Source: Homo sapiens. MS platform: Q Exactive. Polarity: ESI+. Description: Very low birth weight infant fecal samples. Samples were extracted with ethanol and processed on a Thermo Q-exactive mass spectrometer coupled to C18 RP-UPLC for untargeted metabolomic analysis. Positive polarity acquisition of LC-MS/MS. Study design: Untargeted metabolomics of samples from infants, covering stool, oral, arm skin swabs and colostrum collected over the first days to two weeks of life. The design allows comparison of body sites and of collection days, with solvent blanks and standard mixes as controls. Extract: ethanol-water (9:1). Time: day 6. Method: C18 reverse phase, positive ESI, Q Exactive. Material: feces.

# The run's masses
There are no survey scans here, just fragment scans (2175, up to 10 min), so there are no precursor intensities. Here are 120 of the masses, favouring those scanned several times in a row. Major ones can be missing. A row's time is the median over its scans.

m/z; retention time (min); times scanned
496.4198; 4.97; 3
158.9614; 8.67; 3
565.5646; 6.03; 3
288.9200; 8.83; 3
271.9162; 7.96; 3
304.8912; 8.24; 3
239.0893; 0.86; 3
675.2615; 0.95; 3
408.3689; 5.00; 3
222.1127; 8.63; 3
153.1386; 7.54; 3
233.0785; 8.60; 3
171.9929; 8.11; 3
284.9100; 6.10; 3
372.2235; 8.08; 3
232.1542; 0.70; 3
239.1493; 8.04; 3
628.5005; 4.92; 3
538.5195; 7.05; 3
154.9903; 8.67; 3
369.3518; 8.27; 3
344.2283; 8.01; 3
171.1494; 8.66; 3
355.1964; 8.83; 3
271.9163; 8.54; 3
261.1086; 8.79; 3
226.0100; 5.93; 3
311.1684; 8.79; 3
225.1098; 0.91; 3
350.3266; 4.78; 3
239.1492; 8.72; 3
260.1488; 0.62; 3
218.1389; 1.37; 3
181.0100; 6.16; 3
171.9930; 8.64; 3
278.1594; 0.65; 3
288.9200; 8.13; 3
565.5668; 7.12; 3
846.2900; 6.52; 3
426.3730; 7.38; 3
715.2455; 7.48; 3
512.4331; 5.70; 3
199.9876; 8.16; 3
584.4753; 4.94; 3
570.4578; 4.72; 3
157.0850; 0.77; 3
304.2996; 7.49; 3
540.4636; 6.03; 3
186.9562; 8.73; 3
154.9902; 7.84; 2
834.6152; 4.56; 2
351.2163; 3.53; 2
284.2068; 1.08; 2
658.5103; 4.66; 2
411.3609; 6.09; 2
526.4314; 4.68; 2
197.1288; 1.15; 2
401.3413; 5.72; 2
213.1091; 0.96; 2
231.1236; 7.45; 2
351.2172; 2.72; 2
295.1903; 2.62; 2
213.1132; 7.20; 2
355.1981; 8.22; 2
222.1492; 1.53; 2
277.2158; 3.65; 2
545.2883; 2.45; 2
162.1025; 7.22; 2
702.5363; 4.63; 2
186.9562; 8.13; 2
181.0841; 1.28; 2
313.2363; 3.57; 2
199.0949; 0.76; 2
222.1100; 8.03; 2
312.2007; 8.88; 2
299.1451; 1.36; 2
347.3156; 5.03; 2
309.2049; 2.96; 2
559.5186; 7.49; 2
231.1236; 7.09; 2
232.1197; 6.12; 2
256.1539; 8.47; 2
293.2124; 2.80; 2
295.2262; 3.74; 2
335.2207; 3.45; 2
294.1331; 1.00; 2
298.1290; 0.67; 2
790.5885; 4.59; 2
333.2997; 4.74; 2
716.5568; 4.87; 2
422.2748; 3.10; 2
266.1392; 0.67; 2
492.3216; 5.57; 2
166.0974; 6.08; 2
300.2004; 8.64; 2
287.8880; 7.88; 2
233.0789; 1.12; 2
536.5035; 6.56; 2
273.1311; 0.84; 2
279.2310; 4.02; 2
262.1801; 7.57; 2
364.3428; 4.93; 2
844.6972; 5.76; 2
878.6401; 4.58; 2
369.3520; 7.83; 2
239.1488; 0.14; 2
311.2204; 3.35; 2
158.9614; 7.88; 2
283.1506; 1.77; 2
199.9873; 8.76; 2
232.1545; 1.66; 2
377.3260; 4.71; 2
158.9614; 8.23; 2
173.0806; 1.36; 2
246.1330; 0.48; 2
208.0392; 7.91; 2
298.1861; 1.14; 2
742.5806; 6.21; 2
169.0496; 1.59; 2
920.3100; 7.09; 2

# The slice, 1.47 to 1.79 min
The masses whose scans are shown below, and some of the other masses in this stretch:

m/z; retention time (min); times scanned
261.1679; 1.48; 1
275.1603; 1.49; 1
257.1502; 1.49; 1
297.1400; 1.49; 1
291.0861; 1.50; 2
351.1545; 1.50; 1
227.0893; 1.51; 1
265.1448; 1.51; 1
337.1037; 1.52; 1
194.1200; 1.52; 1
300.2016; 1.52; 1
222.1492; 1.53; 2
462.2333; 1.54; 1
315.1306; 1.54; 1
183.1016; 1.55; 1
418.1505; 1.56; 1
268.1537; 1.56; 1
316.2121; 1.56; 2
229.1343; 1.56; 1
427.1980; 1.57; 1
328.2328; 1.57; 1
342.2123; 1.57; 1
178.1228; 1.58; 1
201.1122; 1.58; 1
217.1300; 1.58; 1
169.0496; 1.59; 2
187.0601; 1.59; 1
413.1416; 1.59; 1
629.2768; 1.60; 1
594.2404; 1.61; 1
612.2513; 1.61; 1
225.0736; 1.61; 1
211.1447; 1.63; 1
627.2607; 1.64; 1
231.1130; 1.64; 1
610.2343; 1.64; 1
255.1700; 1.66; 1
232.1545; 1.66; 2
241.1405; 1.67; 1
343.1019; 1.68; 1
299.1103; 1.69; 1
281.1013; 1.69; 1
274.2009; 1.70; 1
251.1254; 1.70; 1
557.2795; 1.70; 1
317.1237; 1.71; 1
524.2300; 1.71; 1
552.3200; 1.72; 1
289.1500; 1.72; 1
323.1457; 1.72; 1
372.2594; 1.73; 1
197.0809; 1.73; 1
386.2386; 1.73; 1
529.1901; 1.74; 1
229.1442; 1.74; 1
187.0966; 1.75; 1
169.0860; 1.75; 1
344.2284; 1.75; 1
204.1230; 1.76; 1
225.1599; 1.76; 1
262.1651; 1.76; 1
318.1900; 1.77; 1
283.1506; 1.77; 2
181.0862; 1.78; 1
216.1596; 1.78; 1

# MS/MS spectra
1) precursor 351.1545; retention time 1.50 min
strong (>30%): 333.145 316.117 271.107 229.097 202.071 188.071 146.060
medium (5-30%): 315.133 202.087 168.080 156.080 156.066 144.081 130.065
Ion C17H23N2O6+, likely [M+H]+ of C17H22N2O6; structure open.
Peak formulas, by exact mass:
  130.065: C9H8N+
  144.081: C10H10N+
  146.060: C9H8NO+
  156.066: C7H10NO3+
  156.080: C11H10N+
  168.080: C12H10N+
  188.071: C11H10NO2+
  202.071: C8H12NO5+
  202.087: C12H12NO2+
  229.097: C13H13N2O2+
  271.107: C15H15N2O3+
  315.133: C17H19N2O4+ (loss of 2 H2O)
  316.117: C17H18NO5+ (loss of H2O + NH3)
  333.145: C17H21N2O5+ (loss of H2O)

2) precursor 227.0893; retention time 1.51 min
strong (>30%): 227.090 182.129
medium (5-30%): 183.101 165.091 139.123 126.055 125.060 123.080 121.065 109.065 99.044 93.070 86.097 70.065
Small ions: 99.044 C5H7O2+, 70.065 C4H8N+. Often a marker: 70.065 (proline immonium); isomers are possible.

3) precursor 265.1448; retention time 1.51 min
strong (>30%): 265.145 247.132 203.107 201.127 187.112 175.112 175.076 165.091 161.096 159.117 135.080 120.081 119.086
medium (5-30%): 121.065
Small ions: 159.117 C12H15+, 121.065 C8H9O+, 120.081 C8H10N+, 119.086 C9H11+. Often a marker: 120.081 (phenylalanine immonium); isomers are possible.

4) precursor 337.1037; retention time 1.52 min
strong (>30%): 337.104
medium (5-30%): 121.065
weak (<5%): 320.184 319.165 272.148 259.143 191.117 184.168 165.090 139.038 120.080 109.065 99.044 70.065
Small ions: 121.065 C8H9O+, 120.080 C8H10N+, 70.065 C4H8N+. Often a marker: 120.080 (phenylalanine immonium), 70.065 (proline immonium); isomers are possible.

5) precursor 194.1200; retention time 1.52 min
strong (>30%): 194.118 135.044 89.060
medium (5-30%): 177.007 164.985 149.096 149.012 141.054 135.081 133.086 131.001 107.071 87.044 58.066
Ion C11H16NO2+, likely [M+H]+ of C11H15NO2; structure open.
Peak formulas, by exact mass:
  58.066: C3H8N+
  87.044: C4H7O2+
  135.044: C8H7O2+ (loss of C3H9N)
  135.081: C9H11O+ (loss of C2H5NO)
  149.096: C10H13O+ (loss of CH3NO)
  194.118: precursor

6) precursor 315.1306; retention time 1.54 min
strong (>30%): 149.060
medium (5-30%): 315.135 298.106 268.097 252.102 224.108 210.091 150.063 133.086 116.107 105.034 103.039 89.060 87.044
Candidate ion formulas, none certain: C12H19N4O6+ 0.57. The first would be C12H18N4O6 as [M+H]+. Under C12H19N4O6+: assigned product ions: 149.060 C9H9O2+, 133.086 C6H13O3+, 116.107 C6H14NO+, 105.034 C7H5O+, 103.039 C4H7O3+, 89.060 C4H9O2+, 87.044 C4H7O2+.

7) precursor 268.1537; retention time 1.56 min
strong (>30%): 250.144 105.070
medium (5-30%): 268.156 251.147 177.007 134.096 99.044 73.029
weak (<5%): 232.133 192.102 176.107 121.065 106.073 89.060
Ion C14H22NO4+, likely [M+H]+ of C14H21NO4; structure open.
Structure candidates for C14H21NO4 [M+H]+, most likely first:
  CC1OC(O)C(NCCc2ccccc2)C(O)C1O (in silico), p=0.11
  2-methyl-6-(2-phenylethylamino)oxane-3,4,5-triol, CC1OC(NCCc2ccccc2)C(O)C(O)C1O, p=0.05
  other, p=0.84
Peak formulas, by exact mass:
  73.029: C3H5O2+
  99.044: C5H7O2+
  105.070: C8H9+
  134.096: C9H12N+
  232.133: C14H18NO2+ (loss of 2 H2O)
  250.144: C14H20NO3+ (loss of H2O)
  268.156: precursor

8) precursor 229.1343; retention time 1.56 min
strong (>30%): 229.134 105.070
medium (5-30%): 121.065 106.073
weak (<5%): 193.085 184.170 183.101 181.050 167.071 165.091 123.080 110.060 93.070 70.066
Candidate ion formulas, none certain: C14H17N2O+ 0.09. Small ions: 121.065 C8H9O+, 105.070 C8H9+.

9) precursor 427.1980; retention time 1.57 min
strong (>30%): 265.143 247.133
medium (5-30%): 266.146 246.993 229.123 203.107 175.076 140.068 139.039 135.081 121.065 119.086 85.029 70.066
Candidate ion formulas, none certain: C22H27N4O5+ 0.31. Small ions: 135.081 C9H11O+, 121.065 C8H9O+, 119.086 C9H11+, 85.029 C4H5O2+, 70.066 C4H8N+.

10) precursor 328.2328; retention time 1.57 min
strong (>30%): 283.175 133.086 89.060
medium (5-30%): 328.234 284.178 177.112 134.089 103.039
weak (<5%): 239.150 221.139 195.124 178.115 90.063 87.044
[M+NH4]+ of C14H30O7; best candidate, uncertain: CCOCCOCCOCCOCCOCCOCCO. Likely class: Organooxygen compounds.
Structure candidates for C14H30O7 [M+NH4]+, most likely first:
  CCOCCOCCOCCOCCOCCOCCO, p=0.62
  other, p=0.38
Peak formulas, by exact mass:
  89.060: C4H9O2+
  103.039: C4H7O3+
  133.086: C6H13O3+
  177.112: C8H17O4+
  195.124: C8H19O5+
  283.175: C12H27O7+ (loss of C2H7N)
  328.234: precursor

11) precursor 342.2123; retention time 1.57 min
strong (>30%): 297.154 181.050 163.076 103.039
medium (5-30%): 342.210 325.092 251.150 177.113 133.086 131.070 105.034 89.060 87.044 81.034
Ion C14H32NO8+, likely [M+NH4]+ of C14H28O8; structure open.
Structure candidates for C14H28O8 [M+NH4]+, most likely first:
  CCOC(=O)COCCOCCOCCOCCOCCO, p=0.12
  other, p=0.88
Peak formulas, by exact mass:
  81.034: C5H5O+
  87.044: C4H7O2+
  89.060: C4H9O2+
  103.039: C4H7O3+
  105.034: C7H5O+
  131.070: C6H11O3+
  133.086: C6H13O3+
  163.076: C10H11O2+
  177.113: C8H17O4+
  181.050: C9H9O4+
  251.150: C11H23O6+ (loss of C3H9NO2)
  297.154: C12H25O8+ (loss of C2H7N)
  342.210: precursor

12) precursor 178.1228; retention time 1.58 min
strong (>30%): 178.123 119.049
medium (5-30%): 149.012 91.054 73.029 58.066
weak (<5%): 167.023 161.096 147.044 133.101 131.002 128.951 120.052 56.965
Ion C11H16NO+, likely [M]+ of C11H16NO; structure open.
Structure candidates for C11H16NO [M]+, most likely first:
  trimethyl(phenacyl)azanium, C[N+](C)(C)CC(=O)c1ccccc1, p=0.50
  other, p=0.50
Peak formulas, by exact mass:
  58.066: C3H8N+
  91.054: C7H7+ (loss of C4H9NO)
  119.049: C8H7O+ (loss of C3H9N)
  133.101: C10H13+ (loss of CH3NO)
  161.096: C11H13O+ (loss of NH3)
  178.123: precursor

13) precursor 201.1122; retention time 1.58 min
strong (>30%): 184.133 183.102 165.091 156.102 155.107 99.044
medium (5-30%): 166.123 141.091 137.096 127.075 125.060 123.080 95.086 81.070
Ion C10H17O4+, likely [M+H]+ of C10H16O4; structure open.
Structure candidates for C10H16O4 [M+H]+, most likely first:
  6,9-dioxo-decanoic acid, CC(=O)CCC(=O)CCCCC(=O)O, p=0.33
  other, p=0.67
Peak formulas, by exact mass:
  81.070: C6H9+
  95.086: C7H11+
  99.044: C5H7O2+
  123.080: C8H11O+ (loss of C2H6O3)
  125.060: C7H9O2+ (loss of C3H8O2)
  127.075: C7H11O2+ (loss of C3H6O2)
  137.096: C9H13O+ (loss of CH2O2 + H2O)
  141.091: C8H13O2+ (loss of C2H4O2)
  155.107: C9H15O2+ (loss of CH2O2)
  165.091: C10H13O2+ (loss of 2 H2O)
  183.102: C10H15O3+ (loss of H2O)

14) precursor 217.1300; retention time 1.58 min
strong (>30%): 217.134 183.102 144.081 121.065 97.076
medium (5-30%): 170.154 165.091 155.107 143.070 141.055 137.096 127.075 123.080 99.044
Small ions: 155.107 C9H15O2+, 143.070 C7H11O3+, 137.096 C9H13O+, 97.076 C5H9N2+.

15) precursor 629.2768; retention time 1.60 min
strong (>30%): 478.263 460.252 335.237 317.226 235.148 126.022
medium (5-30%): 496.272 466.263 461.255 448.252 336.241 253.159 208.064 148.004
Ion formula probably C26H49N2O11S2+.
Peak formulas, by exact mass:
  126.022: C2H8NO3S+
  208.064: C7H14NO4S+
  460.252: C23H40O7S+•
  478.263: C22H40NO10+

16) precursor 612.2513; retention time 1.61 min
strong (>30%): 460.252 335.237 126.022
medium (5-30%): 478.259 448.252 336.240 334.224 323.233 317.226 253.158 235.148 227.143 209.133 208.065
Ion C26H46NO11S2+, likely [M+H]+ of C26H45NO11S2; structure open. Likely class: Steroids and steroid derivatives.
Peak formulas, by exact mass:
  126.022: C2H8NO3S+
  208.065: C7H14NO4S+
  209.133: C16H17+
  227.143: C16H19O+
  235.148: C18H19+
  253.158: C18H21O+
  317.226: C24H29+
  335.237: C24H31O+
  448.252: C25H38NO4S+

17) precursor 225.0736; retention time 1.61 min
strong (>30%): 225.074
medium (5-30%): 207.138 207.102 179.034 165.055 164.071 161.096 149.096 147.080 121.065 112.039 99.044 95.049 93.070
Ion formula probably C9H14NaO5+. A better scan would help confirm this.

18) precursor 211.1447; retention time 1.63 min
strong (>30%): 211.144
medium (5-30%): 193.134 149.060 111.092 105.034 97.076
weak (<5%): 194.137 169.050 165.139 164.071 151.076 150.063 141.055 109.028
Ion formula probably C11H19N2O2+.
Peak formulas, by exact mass:
  97.076: C5H9N2+
  105.034: C7H5O+
  109.028: C6H5O2+
  111.092: C6H11N2+
  151.076: C9H11O2+ (loss of C2H8N2)
  165.139: C10H17N2+ (loss of CH2O2)
  193.134: C11H17N2O+ (loss of H2O)
  211.144: precursor

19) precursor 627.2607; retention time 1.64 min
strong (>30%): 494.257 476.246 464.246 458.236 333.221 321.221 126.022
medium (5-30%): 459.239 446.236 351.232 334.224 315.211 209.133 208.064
Ion C26H47N2O11S2+, likely [M+NH4]+ of C26H43NO11S2; structure open.
Peak formulas, by exact mass:
  126.022: C2H8NO3S+
  208.064: C7H14NO4S+
  446.236: C25H36NO4S+
  464.246: C25H38NO5S+
  476.246: C23H40O8S+•

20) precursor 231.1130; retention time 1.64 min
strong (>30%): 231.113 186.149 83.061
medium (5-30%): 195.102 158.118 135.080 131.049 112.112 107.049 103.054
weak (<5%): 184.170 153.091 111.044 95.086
Ion C13H15N2O2+, likely [M+H]+ of C13H14N2O2; structure open.
Structure candidates for C13H14N2O2 [M+H]+, most likely first:
  2-(2-methylimidazol-1-yl)-3-phenylpropanoic acid, Cc1nccn1C(Cc1ccccc1)C(=O)O, p=0.12
  other, p=0.88
Peak formulas, by exact mass:
  83.061: C4H7N2+
  95.086: C7H11+
  103.054: C8H7+
  107.049: C7H7O+
  111.044: C6H7O2+
  131.049: C9H7O+
  135.080: C9H11O+ (loss of C4H4N2O)
  153.091: C9H13O2+ (loss of C4H2N2)
  231.113: precursor

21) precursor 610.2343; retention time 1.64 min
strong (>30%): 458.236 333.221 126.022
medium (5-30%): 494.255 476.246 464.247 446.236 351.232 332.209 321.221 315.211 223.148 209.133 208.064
Comes out with scan 19, and together they fit one molecule, C26H43NO11S2, as [M+NH4]+ there and [M+H]+ here. So this ion is probably C26H44NO11S2+.
Peak formulas, by exact mass:
  126.022: C2H8NO3S+
  208.064: C7H14NO4S+
  209.133: C16H17+
  223.148: C17H19+
  315.211: C24H27+
  321.221: C23H29O+
  332.209: C17H34NOS2+
  333.221: C24H29O+
  351.232: C24H31O2+
  446.236: C25H36NO4S+
  464.247: C25H38NO5S+
  476.246: C23H40O8S+•

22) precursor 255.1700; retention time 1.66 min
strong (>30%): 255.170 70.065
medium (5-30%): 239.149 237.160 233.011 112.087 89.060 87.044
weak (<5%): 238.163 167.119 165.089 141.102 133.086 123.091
Ion formula probably C13H23N2O3+. A better scan would help confirm this.
Peak formulas, by exact mass:
  70.065: C4H8N+
  87.044: C4H7O2+
  123.091: C7H11N2+
  141.102: C7H13N2O+
  167.119: C9H15N2O+ (loss of C4H8O2)
  237.160: C13H21N2O2+ (loss of H2O)
  255.170: precursor

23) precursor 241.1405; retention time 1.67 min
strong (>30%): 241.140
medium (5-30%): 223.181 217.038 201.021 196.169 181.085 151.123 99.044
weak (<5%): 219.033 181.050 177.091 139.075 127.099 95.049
Small ions: 151.123 C9H15N2+.

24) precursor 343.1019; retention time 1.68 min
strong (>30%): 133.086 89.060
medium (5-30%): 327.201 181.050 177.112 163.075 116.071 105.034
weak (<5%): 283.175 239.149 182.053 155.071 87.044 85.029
Tentatively COc1cc(C(=O)OCC2OC(O)C(O)C(O)C2O)cc(OC)c1O or a related isomer (C15H20O10, [M+H-H2O]+). A better scan would help confirm this.
Structure candidates for C15H20O10 [M+H-H2O]+, most likely first:
  COc1cc(C(=O)OCC2OC(O)C(O)C(O)C2O)cc(OC)c1O, p=0.31
  Benzoic acid + 1O, 2MeO, O-Hex, COc1cc(C(=O)OC2OC(CO)C(O)C(O)C2O)cc(OC)c1O, p=0.05
  other, p=0.64
Peak formulas, by exact mass:
  87.044: C4H7O2+
  89.060: C4H9O2+
  105.034: C7H5O+
  133.086: C6H13O3+
  163.075: C10H11O2+
  181.050: C9H9O4+

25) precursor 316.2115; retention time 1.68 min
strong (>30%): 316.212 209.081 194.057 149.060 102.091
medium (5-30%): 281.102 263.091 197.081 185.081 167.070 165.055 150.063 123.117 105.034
Ion C16H30NO5+, likely [M+H]+ of C16H29NO5; structure open. A better scan would help confirm this.
Structure candidates for C16H29NO5 [M+H]+, most likely first:
  COC(=O)CCC(=O)OCCN1C(C)(C)CC(O)CC1(C)C, p=0.40
  C=C(CC(=O)OC)OOCCN1C(C)(C)CC(O)CC1(C)C, p=0.04
  other, p=0.56
Peak formulas, by exact mass:
  102.091: C5H12NO+
  105.034: C7H5O+
  123.117: C9H15+
  149.060: C9H9O2+
  165.055: C9H9O3+
  167.070: C9H11O3+
  185.081: C9H13O4+
  316.212: precursor

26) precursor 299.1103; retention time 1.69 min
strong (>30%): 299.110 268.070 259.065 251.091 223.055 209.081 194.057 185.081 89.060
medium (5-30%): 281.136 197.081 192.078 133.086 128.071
Small ions: 128.071 C6H10NO2+, 89.060 C4H9O2+. Often a marker: 89.060 (polyethylene glycol unit); isomers are possible.

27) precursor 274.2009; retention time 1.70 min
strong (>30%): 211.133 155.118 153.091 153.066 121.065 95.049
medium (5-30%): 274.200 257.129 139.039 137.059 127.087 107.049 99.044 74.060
Ion formula C14H28NO4+; adduct and structure open. A better scan would help confirm this.
Peak formulas, by exact mass:
  95.049: C6H7O+
  99.044: C5H7O2+
  107.049: C7H7O+
  121.065: C8H9O+
  137.059: C8H9O2+
  139.039: C7H7O3+
  211.133: C12H19O3+
  274.200: precursor

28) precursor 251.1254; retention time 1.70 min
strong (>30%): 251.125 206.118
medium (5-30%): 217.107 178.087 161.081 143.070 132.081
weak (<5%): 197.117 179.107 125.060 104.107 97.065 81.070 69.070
Ion formula probably C12H20NaO4+.

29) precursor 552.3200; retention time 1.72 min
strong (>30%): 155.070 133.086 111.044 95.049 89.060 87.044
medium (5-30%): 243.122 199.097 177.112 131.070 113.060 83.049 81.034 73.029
Candidate ion formulas, none certain: C26H50NO9S+ 0.31. Small ions: 155.070 C8H11O3+, 113.060 C6H9O2+, 111.044 C6H7O2+, 95.049 C6H7O+, 89.060 C4H9O2+, 87.044 C4H7O2+, 83.049 C5H7O+, 81.034 C5H5O+, 73.029 C3H5O2+. Often a marker: 89.060 (polyethylene glycol unit); isomers are possible.

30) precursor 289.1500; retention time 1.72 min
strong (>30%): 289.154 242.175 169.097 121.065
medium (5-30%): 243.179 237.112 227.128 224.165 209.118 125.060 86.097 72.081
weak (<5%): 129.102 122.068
Small ions: 169.097 C8H13N2O2+, 86.097 C5H12N+, 72.081 C4H10N+.

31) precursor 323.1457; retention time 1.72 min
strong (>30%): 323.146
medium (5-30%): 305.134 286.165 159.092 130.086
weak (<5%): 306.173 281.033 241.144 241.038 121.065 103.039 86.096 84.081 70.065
Precursor loses H2O to 305.134. Small ions: 130.086 C6H12NO2+, 103.039 C4H7O3+, 86.096 C5H12N+, 84.081 C5H10N+, 70.065 C4H8N+. Often a marker: 86.096 (leucine or isoleucine immonium), 84.081 (lysine or pipecolate immonium), 70.065 (proline immonium); isomers are possible.

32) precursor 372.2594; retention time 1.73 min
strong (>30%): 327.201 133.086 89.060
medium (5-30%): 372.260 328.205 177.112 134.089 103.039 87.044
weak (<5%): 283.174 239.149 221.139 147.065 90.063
Ion C16H38NO8+, likely [M+NH4]+ of C16H34O8; structure open.
Structure candidates for C16H34O8 [M+NH4]+, most likely first:
  CCOCCOCCOCCOCCOCCOCCOCCO, p=0.13
  other, p=0.87
Peak formulas, by exact mass:
  87.044: C4H7O2+
  89.060: C4H9O2+
  103.039: C4H7O3+
  133.086: C6H13O3+
  147.065: C6H11O4+
  177.112: C8H17O4+
  239.149: C10H23O6+
  327.201: C14H31O8+ (loss of C2H7N)
  372.260: precursor

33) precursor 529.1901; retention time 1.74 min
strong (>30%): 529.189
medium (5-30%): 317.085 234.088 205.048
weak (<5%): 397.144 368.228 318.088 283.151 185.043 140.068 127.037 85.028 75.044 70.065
Ion C22H34NaO13+, likely [M+Na]+ of C22H34O13; structure open.
Peak formulas, by exact mass:
  75.044: C3H7O2+
  85.028: C4H5O2+
  127.037: C4H8NaO3+
  185.043: C6H10NaO5+
  205.048: C9H10NaO4+
  234.088: C13H14O4+•
  283.151: C13H24NaO5+
  317.085: C11H18NaO9+
  529.189: precursor

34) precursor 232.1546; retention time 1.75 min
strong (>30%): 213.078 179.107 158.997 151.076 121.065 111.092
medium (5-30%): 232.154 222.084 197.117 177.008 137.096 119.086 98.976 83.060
Ion C11H22NO4+, likely [M+NH4]+ of C11H18O4; structure open. A better scan would help confirm this.
Peak formulas, by exact mass:
  119.086: C9H11+
  121.065: C8H9O+
  137.096: C9H13O+
  151.076: C9H11O2+
  179.107: C11H15O2+ (loss of 2 H2O + NH3)
  197.117: C11H17O3+ (loss of H2O + NH3)
  232.154: precursor

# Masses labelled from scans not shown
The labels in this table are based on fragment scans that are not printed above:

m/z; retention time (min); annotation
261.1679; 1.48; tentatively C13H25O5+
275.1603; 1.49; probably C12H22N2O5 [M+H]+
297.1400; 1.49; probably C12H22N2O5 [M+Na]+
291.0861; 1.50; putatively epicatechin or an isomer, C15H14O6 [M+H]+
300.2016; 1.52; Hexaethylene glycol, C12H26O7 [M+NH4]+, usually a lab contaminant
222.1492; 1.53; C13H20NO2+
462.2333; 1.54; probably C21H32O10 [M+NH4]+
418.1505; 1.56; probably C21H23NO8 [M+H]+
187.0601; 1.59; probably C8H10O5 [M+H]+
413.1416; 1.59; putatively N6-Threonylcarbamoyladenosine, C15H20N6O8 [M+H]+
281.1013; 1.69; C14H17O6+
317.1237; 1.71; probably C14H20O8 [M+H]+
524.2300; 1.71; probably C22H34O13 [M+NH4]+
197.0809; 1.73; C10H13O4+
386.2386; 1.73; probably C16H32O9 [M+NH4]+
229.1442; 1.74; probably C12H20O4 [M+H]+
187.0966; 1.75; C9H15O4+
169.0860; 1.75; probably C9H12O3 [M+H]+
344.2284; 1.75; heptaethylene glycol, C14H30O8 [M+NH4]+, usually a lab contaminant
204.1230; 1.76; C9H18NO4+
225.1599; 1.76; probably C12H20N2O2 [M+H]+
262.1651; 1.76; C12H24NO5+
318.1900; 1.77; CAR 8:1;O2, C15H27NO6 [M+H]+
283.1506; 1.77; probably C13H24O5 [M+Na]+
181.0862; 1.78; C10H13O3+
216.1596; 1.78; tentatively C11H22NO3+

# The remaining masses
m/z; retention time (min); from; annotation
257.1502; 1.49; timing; probably [M+H-H2O]+ of the molecule that gives 275.1603 (C12H22N2O5)
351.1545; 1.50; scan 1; probably C17H22N2O6 [M+H]+
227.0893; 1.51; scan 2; unlabelled
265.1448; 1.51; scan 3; unlabelled
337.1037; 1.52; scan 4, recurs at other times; unlabelled (perhaps background, or a peak's tail)
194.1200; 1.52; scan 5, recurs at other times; probably C11H15NO2 [M+H]+ (perhaps background, or a peak's tail)
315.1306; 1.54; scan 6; unlabelled
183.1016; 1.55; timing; probably [M+H-H2O]+ of the molecule that gives 201.1122 (C10H16O4)
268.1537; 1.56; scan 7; probably C14H21NO4 [M+H]+
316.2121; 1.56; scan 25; probably C16H29NO5 [M+H]+
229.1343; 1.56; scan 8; unlabelled
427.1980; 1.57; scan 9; unlabelled
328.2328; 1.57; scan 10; tentatively CCOCCOCCOCCOCCOCCOCCO, C14H30O7 [M+NH4]+, usually a lab contaminant
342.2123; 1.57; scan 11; probably C14H28O8 [M+NH4]+
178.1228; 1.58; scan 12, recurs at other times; probably C11H16NO [M]+ (perhaps background, or a peak's tail)
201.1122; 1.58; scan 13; probably C10H16O4 [M+H]+
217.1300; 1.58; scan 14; unlabelled
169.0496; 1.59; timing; probably [M+H-H2O]+ of the molecule that gives 187.0601 (C8H10O5)
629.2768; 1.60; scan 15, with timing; probably [M+NH4]+ of the molecule that gives 612.2513 (C26H45NO11S2)
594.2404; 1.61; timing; probably [M+H-H2O]+ of the molecule that gives 612.2513 (C26H45NO11S2)
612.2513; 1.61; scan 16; probably C26H45NO11S2 [M+H]+
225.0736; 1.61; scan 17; tentatively C9H14NaO5+
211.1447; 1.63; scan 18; tentatively C11H19N2O2+
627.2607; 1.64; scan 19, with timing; probably [M+NH4]+ of the molecule that gives 610.2343 (C26H43NO11S2)
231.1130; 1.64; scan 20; probably C13H14N2O2 [M+H]+
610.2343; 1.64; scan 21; probably C26H43NO11S2 [M+H]+
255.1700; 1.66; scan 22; tentatively C13H23N2O3+
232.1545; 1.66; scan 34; probably C11H18O4 [M+NH4]+
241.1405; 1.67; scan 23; unlabelled
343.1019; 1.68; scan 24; tentatively COc1cc(C(=O)OCC2OC(O)C(O)C(O)C2O)cc(OC)c1O or an isomer, C15H20O10 [M+H-H2O]+
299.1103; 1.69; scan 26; unlabelled
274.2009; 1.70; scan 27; probably C14H28NO4+
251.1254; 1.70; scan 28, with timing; probably [M+Na]+ of the molecule that gives 229.1442 (C12H20O4)
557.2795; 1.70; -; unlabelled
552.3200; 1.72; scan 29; unlabelled
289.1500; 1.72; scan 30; unlabelled
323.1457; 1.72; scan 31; unlabelled
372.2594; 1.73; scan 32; probably C16H34O8 [M+NH4]+, in a PEG-type series, so probably a contaminant
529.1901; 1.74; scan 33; probably C22H34O13 [M+Na]+

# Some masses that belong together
- At 1.49 min, 2 masses probably come from one molecule, C12H22N2O5: 275.1603 [M+H]+ and 257.1502 [M+H-H2O]+.
- At 1.58 min, 2 masses probably come from one molecule, C10H16O4: 201.1122 [M+H]+ and 183.1016 [M+H-H2O]+.
- At 1.59 min, 2 masses probably come from one molecule, C8H10O5: 187.0601 [M+H]+ and 169.0496 [M+H-H2O]+.
- At 1.61 min, 3 masses probably come from one molecule, C26H45NO11S2: 612.2513 [M+H]+, 629.2768 [M+NH4]+ and 594.2404 [M+H-H2O]+.
- At 1.64 min, 2 masses probably come from one molecule, C26H43NO11S2: 610.2343 [M+H]+ and 627.2607 [M+NH4]+.
- At 1.74 min, 2 masses probably come from one molecule, C12H20O4: 229.1442 [M+H]+ and 251.1254 [M+Na]+.